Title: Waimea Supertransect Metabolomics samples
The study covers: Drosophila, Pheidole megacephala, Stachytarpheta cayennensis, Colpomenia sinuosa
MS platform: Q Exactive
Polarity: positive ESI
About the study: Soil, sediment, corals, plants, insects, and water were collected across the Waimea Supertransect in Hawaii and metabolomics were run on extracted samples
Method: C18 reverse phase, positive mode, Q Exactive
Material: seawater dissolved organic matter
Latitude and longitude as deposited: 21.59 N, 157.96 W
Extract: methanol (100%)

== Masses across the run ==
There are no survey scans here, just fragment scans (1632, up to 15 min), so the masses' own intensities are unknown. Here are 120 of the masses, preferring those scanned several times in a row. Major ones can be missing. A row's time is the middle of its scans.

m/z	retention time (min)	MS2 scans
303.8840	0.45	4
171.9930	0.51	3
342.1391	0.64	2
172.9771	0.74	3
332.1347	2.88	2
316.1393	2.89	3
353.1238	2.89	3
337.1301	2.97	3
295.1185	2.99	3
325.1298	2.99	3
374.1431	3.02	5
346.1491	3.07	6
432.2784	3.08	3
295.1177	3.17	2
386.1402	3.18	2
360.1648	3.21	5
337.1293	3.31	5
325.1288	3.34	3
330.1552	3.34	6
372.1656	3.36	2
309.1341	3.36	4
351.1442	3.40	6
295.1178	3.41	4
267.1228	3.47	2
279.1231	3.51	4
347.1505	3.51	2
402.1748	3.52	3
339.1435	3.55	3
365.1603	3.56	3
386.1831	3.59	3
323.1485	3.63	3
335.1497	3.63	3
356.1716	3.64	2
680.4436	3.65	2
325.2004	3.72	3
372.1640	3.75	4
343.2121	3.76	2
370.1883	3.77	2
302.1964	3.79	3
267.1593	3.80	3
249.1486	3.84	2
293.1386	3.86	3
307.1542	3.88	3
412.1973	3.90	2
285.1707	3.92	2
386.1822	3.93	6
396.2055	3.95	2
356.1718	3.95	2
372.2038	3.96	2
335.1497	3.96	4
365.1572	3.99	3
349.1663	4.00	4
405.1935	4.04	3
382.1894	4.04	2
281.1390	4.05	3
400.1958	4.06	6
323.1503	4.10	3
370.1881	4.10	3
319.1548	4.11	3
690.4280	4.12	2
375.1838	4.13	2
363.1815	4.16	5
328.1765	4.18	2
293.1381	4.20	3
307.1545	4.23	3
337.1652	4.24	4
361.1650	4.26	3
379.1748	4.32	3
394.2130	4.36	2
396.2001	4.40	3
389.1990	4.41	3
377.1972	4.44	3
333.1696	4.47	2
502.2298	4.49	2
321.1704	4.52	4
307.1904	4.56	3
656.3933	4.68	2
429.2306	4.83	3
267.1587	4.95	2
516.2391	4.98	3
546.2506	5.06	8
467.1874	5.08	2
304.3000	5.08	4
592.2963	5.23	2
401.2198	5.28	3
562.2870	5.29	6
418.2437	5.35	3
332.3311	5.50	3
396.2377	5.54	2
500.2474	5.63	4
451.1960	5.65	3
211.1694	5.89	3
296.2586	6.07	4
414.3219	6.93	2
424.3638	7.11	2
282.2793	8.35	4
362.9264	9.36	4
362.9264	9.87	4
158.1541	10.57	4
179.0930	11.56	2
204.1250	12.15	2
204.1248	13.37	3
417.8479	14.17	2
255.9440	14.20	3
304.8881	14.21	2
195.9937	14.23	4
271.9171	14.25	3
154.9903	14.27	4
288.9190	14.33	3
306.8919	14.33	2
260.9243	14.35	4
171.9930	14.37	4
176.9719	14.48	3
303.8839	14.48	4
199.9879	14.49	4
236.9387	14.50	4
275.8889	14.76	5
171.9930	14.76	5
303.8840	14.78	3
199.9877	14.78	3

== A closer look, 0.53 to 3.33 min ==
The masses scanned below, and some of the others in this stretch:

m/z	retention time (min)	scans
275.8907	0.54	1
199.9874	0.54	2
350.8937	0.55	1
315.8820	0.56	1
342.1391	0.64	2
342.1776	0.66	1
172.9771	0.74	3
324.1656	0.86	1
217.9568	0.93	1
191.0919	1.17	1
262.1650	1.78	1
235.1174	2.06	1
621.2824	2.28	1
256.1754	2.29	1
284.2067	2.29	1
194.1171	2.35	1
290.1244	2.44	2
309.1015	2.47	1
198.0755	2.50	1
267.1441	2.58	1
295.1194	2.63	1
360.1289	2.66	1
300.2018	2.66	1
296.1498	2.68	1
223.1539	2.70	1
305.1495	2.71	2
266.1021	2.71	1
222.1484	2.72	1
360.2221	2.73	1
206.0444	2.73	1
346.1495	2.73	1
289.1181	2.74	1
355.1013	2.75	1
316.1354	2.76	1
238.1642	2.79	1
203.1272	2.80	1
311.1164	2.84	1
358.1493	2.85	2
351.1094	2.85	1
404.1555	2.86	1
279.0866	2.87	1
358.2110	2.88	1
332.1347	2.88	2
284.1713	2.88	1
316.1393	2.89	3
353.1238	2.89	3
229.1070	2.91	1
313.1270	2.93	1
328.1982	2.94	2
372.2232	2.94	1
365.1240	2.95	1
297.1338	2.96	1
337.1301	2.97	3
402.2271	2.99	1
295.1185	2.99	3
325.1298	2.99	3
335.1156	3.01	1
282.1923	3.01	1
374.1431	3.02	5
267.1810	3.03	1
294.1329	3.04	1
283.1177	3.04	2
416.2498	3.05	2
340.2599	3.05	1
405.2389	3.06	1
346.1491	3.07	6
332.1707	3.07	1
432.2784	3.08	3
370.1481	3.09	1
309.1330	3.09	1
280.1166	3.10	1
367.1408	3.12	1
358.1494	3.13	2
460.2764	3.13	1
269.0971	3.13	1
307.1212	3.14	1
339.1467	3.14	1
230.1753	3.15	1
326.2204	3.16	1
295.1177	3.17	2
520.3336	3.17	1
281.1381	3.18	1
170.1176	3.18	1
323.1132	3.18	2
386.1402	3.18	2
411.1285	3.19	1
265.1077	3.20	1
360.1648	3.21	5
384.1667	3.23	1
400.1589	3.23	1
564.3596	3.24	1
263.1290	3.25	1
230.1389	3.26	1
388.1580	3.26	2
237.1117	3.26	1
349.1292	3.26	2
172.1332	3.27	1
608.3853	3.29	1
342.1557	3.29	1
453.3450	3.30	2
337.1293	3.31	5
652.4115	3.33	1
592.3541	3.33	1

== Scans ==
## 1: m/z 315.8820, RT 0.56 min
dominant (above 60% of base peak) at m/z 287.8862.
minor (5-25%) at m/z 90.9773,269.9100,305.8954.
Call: Reads as inorganic or metal-containing ion. Estimated probability 0.65.

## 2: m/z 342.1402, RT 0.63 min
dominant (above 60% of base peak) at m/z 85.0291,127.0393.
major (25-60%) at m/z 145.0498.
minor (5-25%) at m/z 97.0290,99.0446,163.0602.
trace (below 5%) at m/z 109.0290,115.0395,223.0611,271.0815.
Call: Ion C12H24NO10+, likely [M+NH4]+ of C12H20O10; structure open. Estimated probability 1.00.
Peak assignments:
85.0291: C4H5O2+
97.0290: C5H5O2+
99.0446: C5H7O2+
109.0290: C6H5O2+
127.0393: C6H7O3+
145.0498: C6H9O4+ (loss of C6H15NO6)
163.0602: C6H11O5+ (loss of C6H13NO5)
Ranked candidates for C12H20O10 [M+NH4]+:
0.11 bis-fructose 2',1:2,1'-dianhydride, OCC1OC2(COC3(CO2)OC(CO)C(O)C3O)C(O)C1O
0.10 OCC1OC(O)C(O)C(O)C1OC1OC2COC(C2O)C1O
0.10 OCC1OC2OCC3(OCC(O)C(O)C3O)OC2C(O)C1O
0.10 OCC1OC2OC3C(OC(CO)C(O)C3O)OC2C(O)C1O
0.09 OCC1OC2OCC3(OC(CO)C(O)C3O)OC2C(O)C1O
0.50 something else

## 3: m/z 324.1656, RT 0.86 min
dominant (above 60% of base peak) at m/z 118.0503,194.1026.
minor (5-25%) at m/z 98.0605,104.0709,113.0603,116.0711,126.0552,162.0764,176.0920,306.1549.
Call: Best ion formula, uncertain: C13H26NO8+. Estimated probability 0.51.
Peak assignments:
98.0605: C5H8NO+
104.0709: C4H10NO2+
113.0603: C6H9O2+
116.0711: C5H10NO2+
118.0503: C4H8NO3+
126.0552: C6H8NO2+
162.0764: C6H12NO4+ (loss of C7H14O4)
176.0920: C7H14NO4+ (loss of C6H12O4)
194.1026: C7H16NO5+ (loss of C6H10O3)
306.1549: C13H24NO7+ (loss of H2O)

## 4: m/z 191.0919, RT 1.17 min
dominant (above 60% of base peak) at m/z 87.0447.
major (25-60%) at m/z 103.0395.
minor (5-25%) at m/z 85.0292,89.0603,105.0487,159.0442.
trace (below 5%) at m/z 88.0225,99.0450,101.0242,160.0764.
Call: Composition C8H15O5+; not identified further. Estimated probability 0.99.
Peak assignments:
85.0292: C4H5O2+ (loss of C4H10O3)
87.0447: C4H7O2+ (loss of C4H8O3)
89.0603: C4H9O2+ (loss of C4H6O3)
103.0395: C4H7O3+ (loss of C4H8O2)
Ranked candidates for C8H14O5 [M+H]+:
0.31 2-(1,3-dioxolan-2-ylmethoxymethyl)-1,3-dioxolane, C1COC(COCC2OCCO2)O1
0.04 2-[2-[2-(2-hydroxyethoxy)ethenoxy]ethenoxy]ethanol, OCCOC=COC=COCCO
0.65 something else

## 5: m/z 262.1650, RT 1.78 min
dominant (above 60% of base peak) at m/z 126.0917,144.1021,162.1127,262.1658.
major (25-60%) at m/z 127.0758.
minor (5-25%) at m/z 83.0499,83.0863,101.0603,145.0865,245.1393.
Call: Composition C12H24NO5+; not identified further. Estimated probability 0.94.
Peak assignments:
83.0499: C5H7O+ (loss of C7H17NO4)
83.0863: C6H11+ (loss of C6H13NO5)
101.0603: C5H9O2+ (loss of C7H15NO3)
126.0917: C7H12NO+ (loss of C5H12O4)
127.0758: C7H11O2+ (loss of C5H13NO3)
144.1021: C7H14NO2+ (loss of C5H10O3)
145.0865: C7H13O3+ (loss of C5H11NO2)
162.1127: C7H16NO3+ (loss of C5H8O2)
245.1393: C12H21O5+ (loss of NH3)
262.1658: precursor

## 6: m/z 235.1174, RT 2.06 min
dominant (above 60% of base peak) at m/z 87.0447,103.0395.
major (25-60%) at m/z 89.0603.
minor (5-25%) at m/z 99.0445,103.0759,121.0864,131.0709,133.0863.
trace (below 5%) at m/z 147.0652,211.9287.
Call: Ion C10H19O6+, likely [M+H]+ of C10H18O6; structure open. Estimated probability 0.71.
Peak assignments:
87.0447: C4H7O2+ (loss of C6H12O4)
89.0603: C4H9O2+ (loss of C6H10O4)
99.0445: C5H7O2+ (loss of C5H12O4)
103.0395: C4H7O3+ (loss of C6H12O3)
103.0759: C5H11O2+ (loss of C5H8O4)
121.0864: C5H13O3+ (loss of C5H6O3)
131.0709: C6H11O3+ (loss of C4H8O3)
133.0863: C6H13O3+ (loss of C4H6O3)
147.0652: C6H11O4+ (loss of C4H8O2)
Ranked candidates:
0.12 O=C1COCCOCCOCCOCCO1 as [M+H]+ (in silico)
0.05 O=C(CO)OCCOCCOCCOCCO as [M+H-H2O]+
0.83 something else

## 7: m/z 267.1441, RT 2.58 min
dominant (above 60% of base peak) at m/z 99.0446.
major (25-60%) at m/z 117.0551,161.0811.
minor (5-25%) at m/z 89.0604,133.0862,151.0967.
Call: Ion C11H23O7+, likely [M+H]+ of C11H22O7; structure open. Estimated probability 0.98.
Peak assignments:
89.0604: C4H9O2+ (loss of C7H14O5)
99.0446: C5H7O2+
117.0551: C5H9O3+ (loss of C6H14O4)
133.0862: C6H13O3+ (loss of C5H10O4)
151.0967: C6H15O4+ (loss of C5H8O3)
161.0811: C7H13O4+ (loss of C4H10O3)

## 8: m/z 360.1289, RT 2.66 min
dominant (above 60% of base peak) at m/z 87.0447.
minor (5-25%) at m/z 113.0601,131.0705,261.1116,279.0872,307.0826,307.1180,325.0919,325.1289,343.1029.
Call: Ion C15H22NO9+, likely [M+NH4]+ of C15H18O9; structure open. Estimated probability 0.96.
Peak assignments:
87.0447: C4H7O2+
113.0601: C6H9O2+
131.0705: C6H11O3+
279.0872: C14H15O6+
307.0826: C15H15O7+ (loss of 2 H2O + NH3)
325.0919: C15H17O8+ (loss of H2O + NH3)
343.1029: C15H19O9+ (loss of NH3)

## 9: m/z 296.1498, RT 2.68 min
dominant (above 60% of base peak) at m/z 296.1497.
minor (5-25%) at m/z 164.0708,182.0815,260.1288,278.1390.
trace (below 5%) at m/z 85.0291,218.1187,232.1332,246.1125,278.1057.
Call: Ion C15H22NO5+, likely [M+H]+ of C15H21NO5; structure open. Estimated probability 0.96.
Peak assignments:
85.0291: C4H5O2+
164.0708: C9H10NO2+ (loss of C6H12O3)
182.0815: C9H12NO3+ (loss of C6H10O2)
218.1187: C13H16NO2+ (loss of C2H6O3)
232.1332: C14H18NO2+ (loss of CH2O2 + H2O)
246.1125: C14H16NO3+
260.1288: C15H18NO3+ (loss of 2 H2O)
278.1390: C15H20NO4+ (loss of H2O)
296.1497: precursor
Ranked candidates for C15H21NO5 [M+H]+:
0.33 O=C(O)CCCCCNC(Cc1ccc(O)cc1)C(=O)O
0.06 Arcopiniol C, COc1c(C)c(OCC(O)C(C)(C)O)cc2c1CNC2=O
0.04 O=C(CCCCCO)NC(Cc1ccc(O)cc1)C(=O)O (in silico)
0.57 something else

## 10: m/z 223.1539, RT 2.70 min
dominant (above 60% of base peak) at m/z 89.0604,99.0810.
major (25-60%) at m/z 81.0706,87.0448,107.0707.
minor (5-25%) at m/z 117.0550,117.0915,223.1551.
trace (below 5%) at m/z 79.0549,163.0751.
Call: Ion C10H23O5+, likely [M+H]+ of C10H22O5; structure open. Estimated probability 0.98. Class: Organooxygen compounds.
Peak assignments:
79.0549: C6H7+
81.0706: C6H9+
87.0448: C4H7O2+
89.0604: C4H9O2+ (loss of C6H14O3)
99.0810: C6H11O+
107.0707: C4H11O3+ (loss of C6H12O2)
117.0550: C5H9O3+
117.0915: C6H13O2+ (loss of C4H10O3)
223.1551: precursor
Ranked candidates for C10H22O5 [M+H]+:
0.45 2-ethyl-2-[2-(2-hydroxyethoxy)ethoxymethyl]propane-1,3-diol, CCC(CO)(CO)COCCOCCO
0.55 something else

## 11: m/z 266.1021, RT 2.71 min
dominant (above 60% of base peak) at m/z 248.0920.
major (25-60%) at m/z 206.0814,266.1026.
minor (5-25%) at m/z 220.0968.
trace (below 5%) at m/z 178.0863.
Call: Ion C13H16NO5+, likely [M+H]+ of C13H15NO5; structure open. Estimated probability 0.98.
Peak assignments:
206.0814: C11H12NO3+ (loss of C2H4O2)
220.0968: C12H14NO3+ (loss of CH2O2)
248.0920: C13H14NO4+ (loss of H2O)
266.1026: precursor

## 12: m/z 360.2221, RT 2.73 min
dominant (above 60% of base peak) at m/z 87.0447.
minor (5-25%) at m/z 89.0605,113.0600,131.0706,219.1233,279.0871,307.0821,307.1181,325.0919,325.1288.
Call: By mass alone: 89.0605 C4H9O2+, 87.0447 C4H7O2+. Tentative formulas, best first: C18H34NO4S+, score 0.09.

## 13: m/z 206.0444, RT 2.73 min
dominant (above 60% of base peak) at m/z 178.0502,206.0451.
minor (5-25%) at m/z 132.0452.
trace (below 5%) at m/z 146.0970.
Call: [M+H]+ of C10H7NO4; best candidate, uncertain: xanthurenic acid, O=C(O)c1cc(O)c2cccc(O)c2n1. Estimated probability 0.58. Class: Quinolines and derivatives.
Peak assignments:
132.0452: C8H6NO+ (loss of C2H2O3)
178.0502: C9H8NO3+ (loss of CO)
206.0451: precursor
Ranked candidates for C10H7NO4 [M+H]+:
0.58 xanthurenic acid, O=C(O)c1cc(O)c2cccc(O)c2n1
0.05 6-hydroxykynurenic acid, O=C(O)c1cc(=O)c2cc(O)ccc2[nH]1
0.37 something else

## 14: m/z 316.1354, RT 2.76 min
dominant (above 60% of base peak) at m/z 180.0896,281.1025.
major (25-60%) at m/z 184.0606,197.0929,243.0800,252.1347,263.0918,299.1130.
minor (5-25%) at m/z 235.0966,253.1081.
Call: Not annotated.

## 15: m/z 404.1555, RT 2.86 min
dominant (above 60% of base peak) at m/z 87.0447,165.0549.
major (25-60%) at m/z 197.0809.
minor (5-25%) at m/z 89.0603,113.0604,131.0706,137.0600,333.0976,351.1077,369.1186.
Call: Ion C17H26NO10+, likely [M+NH4]+ of C17H22O10; structure open. This scan alone may not settle the call. Estimated probability 0.89.
Peak assignments:
87.0447: C4H7O2+
89.0603: C4H9O2+
113.0604: C6H9O2+
131.0706: C6H11O3+
137.0600: C8H9O2+
165.0549: C9H9O3+
197.0809: C10H13O4+
333.0976: C17H17O7+
351.1077: C17H19O8+ (loss of 2 H2O + NH3)
369.1186: C17H21O9+ (loss of H2O + NH3)

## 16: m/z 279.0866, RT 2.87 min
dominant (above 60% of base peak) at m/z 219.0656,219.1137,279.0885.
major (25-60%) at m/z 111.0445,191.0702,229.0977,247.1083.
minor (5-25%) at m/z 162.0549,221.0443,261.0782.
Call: Composition C14H15O6+; not identified further. Estimated probability 0.98.
Peak assignments:
111.0445: C6H7O2+ (loss of C8H8O4)
191.0702: C11H11O3+ (loss of C3H4O3)
219.0656: C12H11O4+ (loss of C2H4O2)
221.0443: C11H9O5+ (loss of C3H6O)
261.0782: C14H13O5+ (loss of H2O)
279.0885: precursor

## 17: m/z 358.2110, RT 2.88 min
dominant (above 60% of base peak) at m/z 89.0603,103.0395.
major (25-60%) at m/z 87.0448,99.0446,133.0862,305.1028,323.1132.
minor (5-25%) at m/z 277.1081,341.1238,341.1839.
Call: By mass alone: 103.0395 C4H7O3+, 99.0446 C5H7O2+, 89.0603 C4H9O2+, 87.0448 C4H7O2+. Possible markers: 89.0603 (polyethylene glycol unit).

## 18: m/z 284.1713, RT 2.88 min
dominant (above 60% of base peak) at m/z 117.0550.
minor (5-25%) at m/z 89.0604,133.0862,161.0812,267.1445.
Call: [M+NH4]+ of C11H22O7; best candidate, uncertain: COC(=O)COCCOCCOCCOCCO. Estimated probability 0.69. Class: Carboxylic acids and derivatives.
Peak assignments:
89.0604: C4H9O2+ (loss of C7H17NO5)
117.0550: C5H9O3+
133.0862: C6H13O3+ (loss of C5H13NO4)
267.1445: C11H23O7+ (loss of NH3)
Ranked candidates for C11H22O7 [M+NH4]+:
0.69 COC(=O)COCCOCCOCCOCCO
0.31 something else

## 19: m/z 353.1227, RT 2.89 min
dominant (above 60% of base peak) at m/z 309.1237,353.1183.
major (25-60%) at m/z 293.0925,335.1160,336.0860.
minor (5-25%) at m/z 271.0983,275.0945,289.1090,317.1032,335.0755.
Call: Losses from the precursor: 2 H2O to 317.1032, CH2O2 + H2O to 289.1090.

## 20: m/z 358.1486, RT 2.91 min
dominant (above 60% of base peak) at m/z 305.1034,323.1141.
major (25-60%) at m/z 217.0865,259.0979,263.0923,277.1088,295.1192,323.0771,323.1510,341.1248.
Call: Reads as metal adduct ion. Estimated probability 0.61.

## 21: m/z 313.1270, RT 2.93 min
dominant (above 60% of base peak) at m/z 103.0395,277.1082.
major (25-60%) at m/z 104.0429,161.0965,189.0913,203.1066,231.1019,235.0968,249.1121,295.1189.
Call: Losses from the precursor: CH2O2 + H2O to 249.1121. Tentative formulas, best first: C15H21O7+, score 0.82. The first would be C15H20O7 as [M+H]+. If C15H21O7+: assigned product ions: 295.1189 C15H19O6+, 277.1082 C15H17O5+, 249.1121 C14H17O4+, 235.0968 C13H15O4+, 231.1019 C14H15O3+, 203.1066 C13H15O2+, 189.0913 C12H13O2+, 161.0965 C11H13O+, 103.0395 C4H7O3+. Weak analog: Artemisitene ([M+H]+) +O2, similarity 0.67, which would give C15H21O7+.

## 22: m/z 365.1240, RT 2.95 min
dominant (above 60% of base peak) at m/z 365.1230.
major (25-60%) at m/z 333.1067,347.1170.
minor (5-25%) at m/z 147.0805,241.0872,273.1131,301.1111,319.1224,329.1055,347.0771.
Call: Best ion formula, uncertain: C18H21O8+. This scan alone may not settle the call. Estimated probability 0.77.
Peak assignments:
147.0805: C10H11O+
241.0872: C15H13O3+ (loss of C3H8O5)
273.1131: C16H17O4+ (loss of C2H4O4)
365.1230: precursor

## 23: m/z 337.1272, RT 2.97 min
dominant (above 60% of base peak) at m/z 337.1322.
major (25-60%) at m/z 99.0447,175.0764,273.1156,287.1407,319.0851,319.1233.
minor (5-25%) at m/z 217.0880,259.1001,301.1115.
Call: By mass alone: 99.0447 C5H7O2+.

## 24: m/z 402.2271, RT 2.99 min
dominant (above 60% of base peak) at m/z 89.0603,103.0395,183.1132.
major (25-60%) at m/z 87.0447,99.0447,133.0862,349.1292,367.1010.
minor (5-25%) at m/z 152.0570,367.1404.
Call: By mass alone: 103.0395 C4H7O3+, 99.0447 C5H7O2+, 89.0603 C4H9O2+, 87.0447 C4H7O2+. Possible markers: 89.0603 (polyethylene glycol unit).

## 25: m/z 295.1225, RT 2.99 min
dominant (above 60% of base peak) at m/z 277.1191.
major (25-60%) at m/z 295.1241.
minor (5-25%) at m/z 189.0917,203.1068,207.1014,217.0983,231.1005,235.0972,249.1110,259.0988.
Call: Unassigned.

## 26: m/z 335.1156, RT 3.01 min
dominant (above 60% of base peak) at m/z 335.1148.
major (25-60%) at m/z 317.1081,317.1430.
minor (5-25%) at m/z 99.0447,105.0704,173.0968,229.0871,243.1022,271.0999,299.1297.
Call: Losses from the precursor: CH2O2 + H2O to 271.0999. By mass alone: 105.0704 C8H9+, 99.0447 C5H7O2+.

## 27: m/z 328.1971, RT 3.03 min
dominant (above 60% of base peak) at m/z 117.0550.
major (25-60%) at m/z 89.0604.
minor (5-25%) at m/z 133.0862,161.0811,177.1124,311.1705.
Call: Likely COC(=O)COCCOCCOCCOCCOCCO (C13H26O8, [M+NH4]+). Estimated probability 0.73. Class: Carboxylic acids and derivatives.
Peak assignments:
89.0604: C4H9O2+ from *CCOCCO
117.0550: C5H9O3+
133.0862: C6H13O3+ from *CCOCCOCCO
161.0811: C7H13O4+
177.1124: C8H17O4+ from *CCOCCOCCOCCO
311.1705: C13H27O8+ (loss of NH3)
Ranked candidates for C13H26O8 [M+NH4]+:
0.73 COC(=O)COCCOCCOCCOCCOCCO
0.27 something else

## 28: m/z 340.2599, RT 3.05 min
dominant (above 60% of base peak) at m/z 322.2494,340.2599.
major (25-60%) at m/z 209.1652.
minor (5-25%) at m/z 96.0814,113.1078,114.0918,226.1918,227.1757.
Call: Likely O=C1CCCCCNC(=O)CCCCCNC(=O)CCCCCN1 (C18H33N3O3, [M+H]+). Estimated probability 0.75. Class: Lactams.
Peak assignments:
96.0814: C6H10N+
113.1078: C6H13N2+
114.0918: C6H12NO+
209.1652: C12H21N2O+ (loss of C6H13NO2)
226.1918: C12H24N3O+ (loss of C6H10O2)
227.1757: C12H23N2O2+ (loss of C6H11NO)
322.2494: C18H32N3O2+ (loss of H2O)
340.2599: precursor
Ranked candidates for C18H33N3O3 [M+H]+:
0.75 O=C1CCCCCNC(=O)CCCCCNC(=O)CCCCCN1
0.25 something else

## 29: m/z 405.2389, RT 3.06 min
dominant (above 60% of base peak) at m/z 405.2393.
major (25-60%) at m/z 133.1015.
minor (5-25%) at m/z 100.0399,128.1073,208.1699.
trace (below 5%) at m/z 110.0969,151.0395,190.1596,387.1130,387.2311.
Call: Best ion formula, uncertain: C22H33N2O5+. Estimated probability 0.65.
Peak assignments:
100.0399: C4H6NO2+
110.0969: C7H12N+
128.1073: C7H14NO+
133.1015: C10H13+
151.0395: C8H7O3+
190.1596: C13H20N+
208.1699: C13H22NO+ (loss of C9H11NO4)
387.2311: C22H31N2O4+ (loss of H2O)
405.2393: precursor

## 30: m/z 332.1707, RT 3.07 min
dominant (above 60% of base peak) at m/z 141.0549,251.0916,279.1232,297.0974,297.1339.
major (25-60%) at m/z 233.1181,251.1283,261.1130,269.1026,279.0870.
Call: Ion C15H26NO7+, likely [M+NH4]+ of C15H22O7; structure open. Estimated probability 0.85.
Peak assignments:
141.0549: C7H9O3+ (loss of C8H17NO4)
233.1181: C14H17O3+
251.0916: C13H15O5+
251.1283: C14H19O4+
261.1130: C15H17O4+
269.1026: C13H17O6+
279.1232: C15H19O5+ (loss of 2 H2O + NH3)
297.1339: C15H21O6+ (loss of H2O + NH3)

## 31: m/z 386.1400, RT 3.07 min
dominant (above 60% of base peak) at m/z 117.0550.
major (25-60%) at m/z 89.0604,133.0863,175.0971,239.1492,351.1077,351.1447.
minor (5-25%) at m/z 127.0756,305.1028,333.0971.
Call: By mass alone: 117.0550 C5H9O3+, 89.0604 C4H9O2+. Possible markers: 89.0604 (polyethylene glycol unit).

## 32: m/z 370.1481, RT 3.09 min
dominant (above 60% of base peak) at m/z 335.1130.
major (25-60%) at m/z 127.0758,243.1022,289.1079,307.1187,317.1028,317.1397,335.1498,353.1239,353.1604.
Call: Ion C17H24NO8+, likely [M+NH4]+ of C17H20O8; structure open. Estimated probability 0.84.
Peak assignments:
127.0758: C7H11O2+
243.1022: C15H15O3+
289.1079: C16H17O5+
307.1187: C16H19O6+ (loss of CH5NO2)
317.1028: C17H17O6+ (loss of 2 H2O + NH3)
335.1130: C17H19O7+ (loss of H2O + NH3)
353.1239: C17H21O8+ (loss of NH3)

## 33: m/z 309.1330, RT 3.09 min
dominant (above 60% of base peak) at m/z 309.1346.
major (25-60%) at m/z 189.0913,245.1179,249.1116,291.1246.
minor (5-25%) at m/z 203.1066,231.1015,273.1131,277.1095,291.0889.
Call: Ion C16H21O6+, likely [M+H]+ of C16H20O6; structure open. Estimated probability 0.81.
Peak assignments:
189.0913: C12H13O2+ (loss of C4H8O4)
203.1066: C13H15O2+ (loss of C3H6O4)
231.1015: C14H15O3+ (loss of C2H6O3)
245.1179: C15H17O3+ (loss of CH2O2 + H2O)
273.1131: C16H17O4+ (loss of 2 H2O)
277.1095: C15H17O5+ (loss of CH4O)
291.1246: C16H19O5+ (loss of H2O)
309.1346: precursor

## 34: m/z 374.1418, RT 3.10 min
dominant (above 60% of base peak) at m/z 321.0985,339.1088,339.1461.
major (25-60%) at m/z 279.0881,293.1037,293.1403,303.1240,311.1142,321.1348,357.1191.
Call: Composition C14H25NNaO9+; not identified further. Another ion of the same compound would help confirm this.

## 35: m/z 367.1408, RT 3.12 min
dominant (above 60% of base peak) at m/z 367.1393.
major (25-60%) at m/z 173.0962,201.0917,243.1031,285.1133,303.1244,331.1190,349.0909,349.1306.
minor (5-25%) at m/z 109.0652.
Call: Ion C18H23O8+, likely [M+H]+ of C18H22O8; structure open. This scan alone may not settle the call. Estimated probability 0.76.
Peak assignments:
109.0652: C7H9O+
173.0962: C12H13O+ (loss of C6H10O7)
201.0917: C13H13O2+ (loss of C5H10O6)
243.1031: C15H15O3+ (loss of C3H8O5)
285.1133: C17H17O4+
303.1244: C17H19O5+ (loss of CH2O2 + H2O)
331.1190: C18H19O6+ (loss of 2 H2O)
349.1306: C18H21O7+ (loss of H2O)
367.1393: precursor
Ranked candidates for C18H22O8 [M+H]+:
0.08 CC(O)C1OC(=O)CC2=C1C(O)C1OC(=O)C3(C)C(O)C4OC4C2(C)C13
0.03 CC(O)c1oc(=O)cc2c1CC1OC(=O)C3(C)C(O)C(O)C(O)C2(C)C13 (in silico)
0.89 something else

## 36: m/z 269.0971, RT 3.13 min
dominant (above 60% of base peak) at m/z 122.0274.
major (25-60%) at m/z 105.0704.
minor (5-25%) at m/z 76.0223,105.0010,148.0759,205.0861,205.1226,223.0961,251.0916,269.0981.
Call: By mass alone: 105.0704 C8H9+.

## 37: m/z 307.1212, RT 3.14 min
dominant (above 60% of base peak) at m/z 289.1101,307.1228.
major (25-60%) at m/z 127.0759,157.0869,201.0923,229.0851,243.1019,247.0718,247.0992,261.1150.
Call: By mass alone: 157.0869 C8H13O3+.

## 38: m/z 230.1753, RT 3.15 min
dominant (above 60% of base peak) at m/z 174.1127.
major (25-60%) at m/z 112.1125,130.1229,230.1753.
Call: Likely Icaridin, CCC(C)OC(=O)N1CCCCC1CCO (C12H23NO3, [M+H]+). Estimated probability 0.81. Class: Piperidines.
Peak assignments:
112.1125: C7H14N+ (loss of C5H10O3)
130.1229: C7H16NO+ from *N1CCCCC1CCO
174.1127: C8H16NO3+ from *OC(=O)N1CCCCC1CCO
230.1753: precursor
Ranked candidates for C12H23NO3 [M+H]+:
0.81 Icaridin, CCC(C)OC(=O)N1CCCCC1CCO
0.19 something else

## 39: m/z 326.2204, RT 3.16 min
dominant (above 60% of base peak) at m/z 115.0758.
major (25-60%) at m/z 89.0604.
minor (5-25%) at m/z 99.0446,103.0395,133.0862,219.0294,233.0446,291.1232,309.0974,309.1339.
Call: By mass alone: 103.0395 C4H7O3+, 99.0446 C5H7O2+, 89.0604 C4H9O2+. Possible markers: 89.0604 (polyethylene glycol unit).

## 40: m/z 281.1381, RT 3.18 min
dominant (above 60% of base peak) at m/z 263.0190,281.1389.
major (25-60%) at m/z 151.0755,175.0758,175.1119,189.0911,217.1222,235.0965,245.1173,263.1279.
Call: Ion C15H21O5+, likely [M+H]+ of C15H20O5; structure open. Estimated probability 0.84.
Peak assignments:
151.0755: C9H11O2+ (loss of C6H10O3)
175.0758: C11H11O2+ (loss of C4H10O3)
175.1119: C12H15O+ (loss of C3H6O4)
189.0911: C12H13O2+ (loss of C3H8O3)
217.1222: C14H17O2+ (loss of CH2O2 + H2O)
235.0965: C13H15O4+ (loss of C2H6O)
245.1173: C15H17O3+ (loss of 2 H2O)
263.1279: C15H19O4+ (loss of H2O)
281.1389: precursor

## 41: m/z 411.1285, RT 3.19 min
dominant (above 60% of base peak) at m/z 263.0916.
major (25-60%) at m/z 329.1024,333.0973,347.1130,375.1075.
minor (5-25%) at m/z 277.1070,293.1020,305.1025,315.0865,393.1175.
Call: Ion C19H23O10+, likely [M+H]+ of C19H22O10; structure open. Estimated probability 0.90.
Peak assignments:
263.0916: C14H15O5+ (loss of C5H8O5)
277.1070: C15H17O5+ (loss of C4H6O5)
293.1020: C15H17O6+ (loss of C4H6O4)
305.1025: C16H17O6+ (loss of C3H6O4)
315.0865: C17H15O6+
329.1024: C18H17O6+
333.0973: C17H17O7+ (loss of C2H6O3)
347.1130: C18H19O7+ (loss of CH2O2 + H2O)
375.1075: C19H19O8+ (loss of 2 H2O)

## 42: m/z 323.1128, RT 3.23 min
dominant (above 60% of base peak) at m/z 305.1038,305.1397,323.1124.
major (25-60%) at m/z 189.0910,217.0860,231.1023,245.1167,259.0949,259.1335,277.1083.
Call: Composition C16H19O7+; not identified further. Estimated probability 0.98.
Peak assignments:
189.0910: C12H13O2+ (loss of C4H6O5)
217.0860: C13H13O3+ (loss of C3H6O4)
231.1023: C14H15O3+ (loss of C2H4O4)
277.1083: C15H17O5+ (loss of CH2O2)
305.1038: C16H17O6+ (loss of H2O)
323.1124: precursor

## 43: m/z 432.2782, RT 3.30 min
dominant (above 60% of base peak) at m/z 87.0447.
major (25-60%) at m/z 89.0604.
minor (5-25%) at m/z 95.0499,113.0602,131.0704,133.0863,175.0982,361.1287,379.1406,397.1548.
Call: [M+NH4]+ of C18H38O10; best candidate, uncertain: Nonaethylene glycol, OCCOCCOCCOCCOCCOCCOCCOCCOCCO. This scan alone may not settle the call. Estimated probability 0.51.
Peak assignments:
87.0447: C4H7O2+
89.0604: C4H9O2+
95.0499: C6H7O+
113.0602: C6H9O2+
131.0704: C6H11O3+
133.0863: C6H13O3+
175.0982: C8H15O4+
Ranked candidates for C18H38O10 [M+NH4]+:
0.51 Nonaethylene glycol, OCCOCCOCCOCCOCCOCCOCCOCCOCCO
0.49 something else

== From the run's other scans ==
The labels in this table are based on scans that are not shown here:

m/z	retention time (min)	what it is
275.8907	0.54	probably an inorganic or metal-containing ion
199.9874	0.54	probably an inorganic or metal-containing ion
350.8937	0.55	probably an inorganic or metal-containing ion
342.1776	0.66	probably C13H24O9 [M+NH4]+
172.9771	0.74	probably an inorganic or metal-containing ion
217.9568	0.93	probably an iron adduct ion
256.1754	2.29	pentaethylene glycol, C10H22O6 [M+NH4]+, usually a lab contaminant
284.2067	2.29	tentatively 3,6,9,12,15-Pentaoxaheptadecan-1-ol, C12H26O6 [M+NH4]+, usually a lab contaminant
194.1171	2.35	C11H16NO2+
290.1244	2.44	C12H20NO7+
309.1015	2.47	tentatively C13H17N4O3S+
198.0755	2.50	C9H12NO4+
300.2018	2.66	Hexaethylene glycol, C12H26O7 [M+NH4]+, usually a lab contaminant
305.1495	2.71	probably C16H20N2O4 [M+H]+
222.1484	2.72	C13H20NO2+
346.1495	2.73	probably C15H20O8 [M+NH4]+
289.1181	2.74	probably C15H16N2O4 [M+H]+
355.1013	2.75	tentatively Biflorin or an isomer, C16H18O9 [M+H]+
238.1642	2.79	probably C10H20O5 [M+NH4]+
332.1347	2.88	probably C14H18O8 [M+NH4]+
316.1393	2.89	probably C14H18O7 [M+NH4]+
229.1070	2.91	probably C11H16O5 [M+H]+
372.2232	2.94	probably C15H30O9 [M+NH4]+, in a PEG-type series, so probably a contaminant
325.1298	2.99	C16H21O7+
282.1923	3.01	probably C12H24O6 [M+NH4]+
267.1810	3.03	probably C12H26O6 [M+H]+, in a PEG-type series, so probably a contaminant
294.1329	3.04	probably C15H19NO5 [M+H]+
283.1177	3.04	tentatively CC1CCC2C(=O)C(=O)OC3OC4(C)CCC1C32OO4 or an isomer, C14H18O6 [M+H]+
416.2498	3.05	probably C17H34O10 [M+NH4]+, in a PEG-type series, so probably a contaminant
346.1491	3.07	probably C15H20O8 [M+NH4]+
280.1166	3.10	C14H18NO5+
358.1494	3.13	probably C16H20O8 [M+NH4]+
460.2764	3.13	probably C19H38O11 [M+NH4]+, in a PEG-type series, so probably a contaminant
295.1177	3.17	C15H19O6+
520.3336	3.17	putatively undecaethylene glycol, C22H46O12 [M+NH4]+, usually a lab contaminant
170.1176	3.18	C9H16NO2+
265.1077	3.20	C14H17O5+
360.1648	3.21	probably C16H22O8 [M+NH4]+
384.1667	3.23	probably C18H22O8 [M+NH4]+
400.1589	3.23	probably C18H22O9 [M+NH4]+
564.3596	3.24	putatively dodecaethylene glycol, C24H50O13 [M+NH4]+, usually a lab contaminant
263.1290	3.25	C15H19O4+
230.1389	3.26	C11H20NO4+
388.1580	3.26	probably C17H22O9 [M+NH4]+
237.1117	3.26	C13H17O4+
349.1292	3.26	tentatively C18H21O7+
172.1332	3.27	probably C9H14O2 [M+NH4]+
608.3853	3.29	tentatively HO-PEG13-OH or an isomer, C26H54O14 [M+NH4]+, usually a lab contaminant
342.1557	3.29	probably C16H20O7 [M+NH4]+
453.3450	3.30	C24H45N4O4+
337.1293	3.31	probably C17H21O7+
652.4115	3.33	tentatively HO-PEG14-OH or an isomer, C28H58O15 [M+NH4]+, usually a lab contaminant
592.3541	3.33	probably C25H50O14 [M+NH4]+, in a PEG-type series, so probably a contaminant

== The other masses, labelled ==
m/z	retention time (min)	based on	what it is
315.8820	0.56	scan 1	probably an inorganic or metal-containing ion
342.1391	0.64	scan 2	probably C12H20O10 [M+NH4]+
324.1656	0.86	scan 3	tentatively C13H26NO8+
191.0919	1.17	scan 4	C8H15O5+
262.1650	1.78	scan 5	C12H24NO5+
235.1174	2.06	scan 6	probably C10H18O6 [M+H]+
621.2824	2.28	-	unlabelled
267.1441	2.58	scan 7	probably C11H22O7 [M+H]+
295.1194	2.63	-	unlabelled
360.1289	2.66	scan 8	probably C15H18O9 [M+NH4]+
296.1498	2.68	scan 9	probably C15H21NO5 [M+H]+
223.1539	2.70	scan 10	probably C10H22O5 [M+H]+, in a PEG-type series, so probably a contaminant
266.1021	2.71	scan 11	probably C13H15NO5 [M+H]+
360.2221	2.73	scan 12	unlabelled
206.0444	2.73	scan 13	tentatively xanthurenic acid, C10H7NO4 [M+H]+
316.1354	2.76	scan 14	unlabelled
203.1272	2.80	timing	probably [M+H-H2O]+ of the molecule that gives 238.1642 (C10H20O5)
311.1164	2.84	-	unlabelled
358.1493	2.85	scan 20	probably a metal adduct ion
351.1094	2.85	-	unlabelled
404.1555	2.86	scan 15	probably C17H22O10 [M+NH4]+
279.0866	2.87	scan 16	C14H15O6+
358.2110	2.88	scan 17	unlabelled
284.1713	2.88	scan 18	tentatively COC(=O)COCCOCCOCCOCCO, C11H22O7 [M+NH4]+, usually a lab contaminant
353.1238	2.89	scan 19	unlabelled
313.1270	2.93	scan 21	unlabelled
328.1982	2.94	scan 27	likely COC(=O)COCCOCCOCCOCCOCCO, C13H26O8 [M+NH4]+, usually a lab contaminant
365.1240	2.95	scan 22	tentatively C18H21O8+
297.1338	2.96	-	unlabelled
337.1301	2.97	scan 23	unlabelled
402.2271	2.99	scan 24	unlabelled
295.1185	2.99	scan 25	unlabelled
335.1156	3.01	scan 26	unlabelled
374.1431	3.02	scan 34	probably C14H25NNaO9+
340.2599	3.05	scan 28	likely O=C1CCCCCNC(=O)CCCCCNC(=O)CCCCCN1, C18H33N3O3 [M+H]+, usually a lab contaminant
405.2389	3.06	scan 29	tentatively C22H33N2O5+
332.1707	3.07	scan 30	probably C15H22O7 [M+NH4]+
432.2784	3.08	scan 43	tentatively Nonaethylene glycol, C18H38O10 [M+NH4]+, usually a lab contaminant
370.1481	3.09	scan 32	probably C17H20O8 [M+NH4]+
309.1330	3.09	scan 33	probably C16H20O6 [M+H]+
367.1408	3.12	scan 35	probably C18H22O8 [M+H]+
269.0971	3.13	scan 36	unlabelled
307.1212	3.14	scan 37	unlabelled
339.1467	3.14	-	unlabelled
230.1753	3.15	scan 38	likely Icaridin, C12H23NO3 [M+H]+
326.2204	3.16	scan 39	unlabelled
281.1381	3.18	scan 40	probably C15H20O5 [M+H]+
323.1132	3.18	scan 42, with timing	probably [M+H-H2O]+ of the molecule that gives 358.1494 (C16H20O8)
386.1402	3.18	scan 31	unlabelled
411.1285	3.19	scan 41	probably C19H22O10 [M+H]+

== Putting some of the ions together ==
- At 2.79 min, 2 masses probably come from one molecule, C10H20O5: 238.1642 [M+NH4]+ and 203.1272 [M+H-H2O]+.
- At 3.13 min, 2 masses probably come from one molecule, C16H20O8: 358.1494 [M+NH4]+ and 323.1132 [M+H-H2O]+.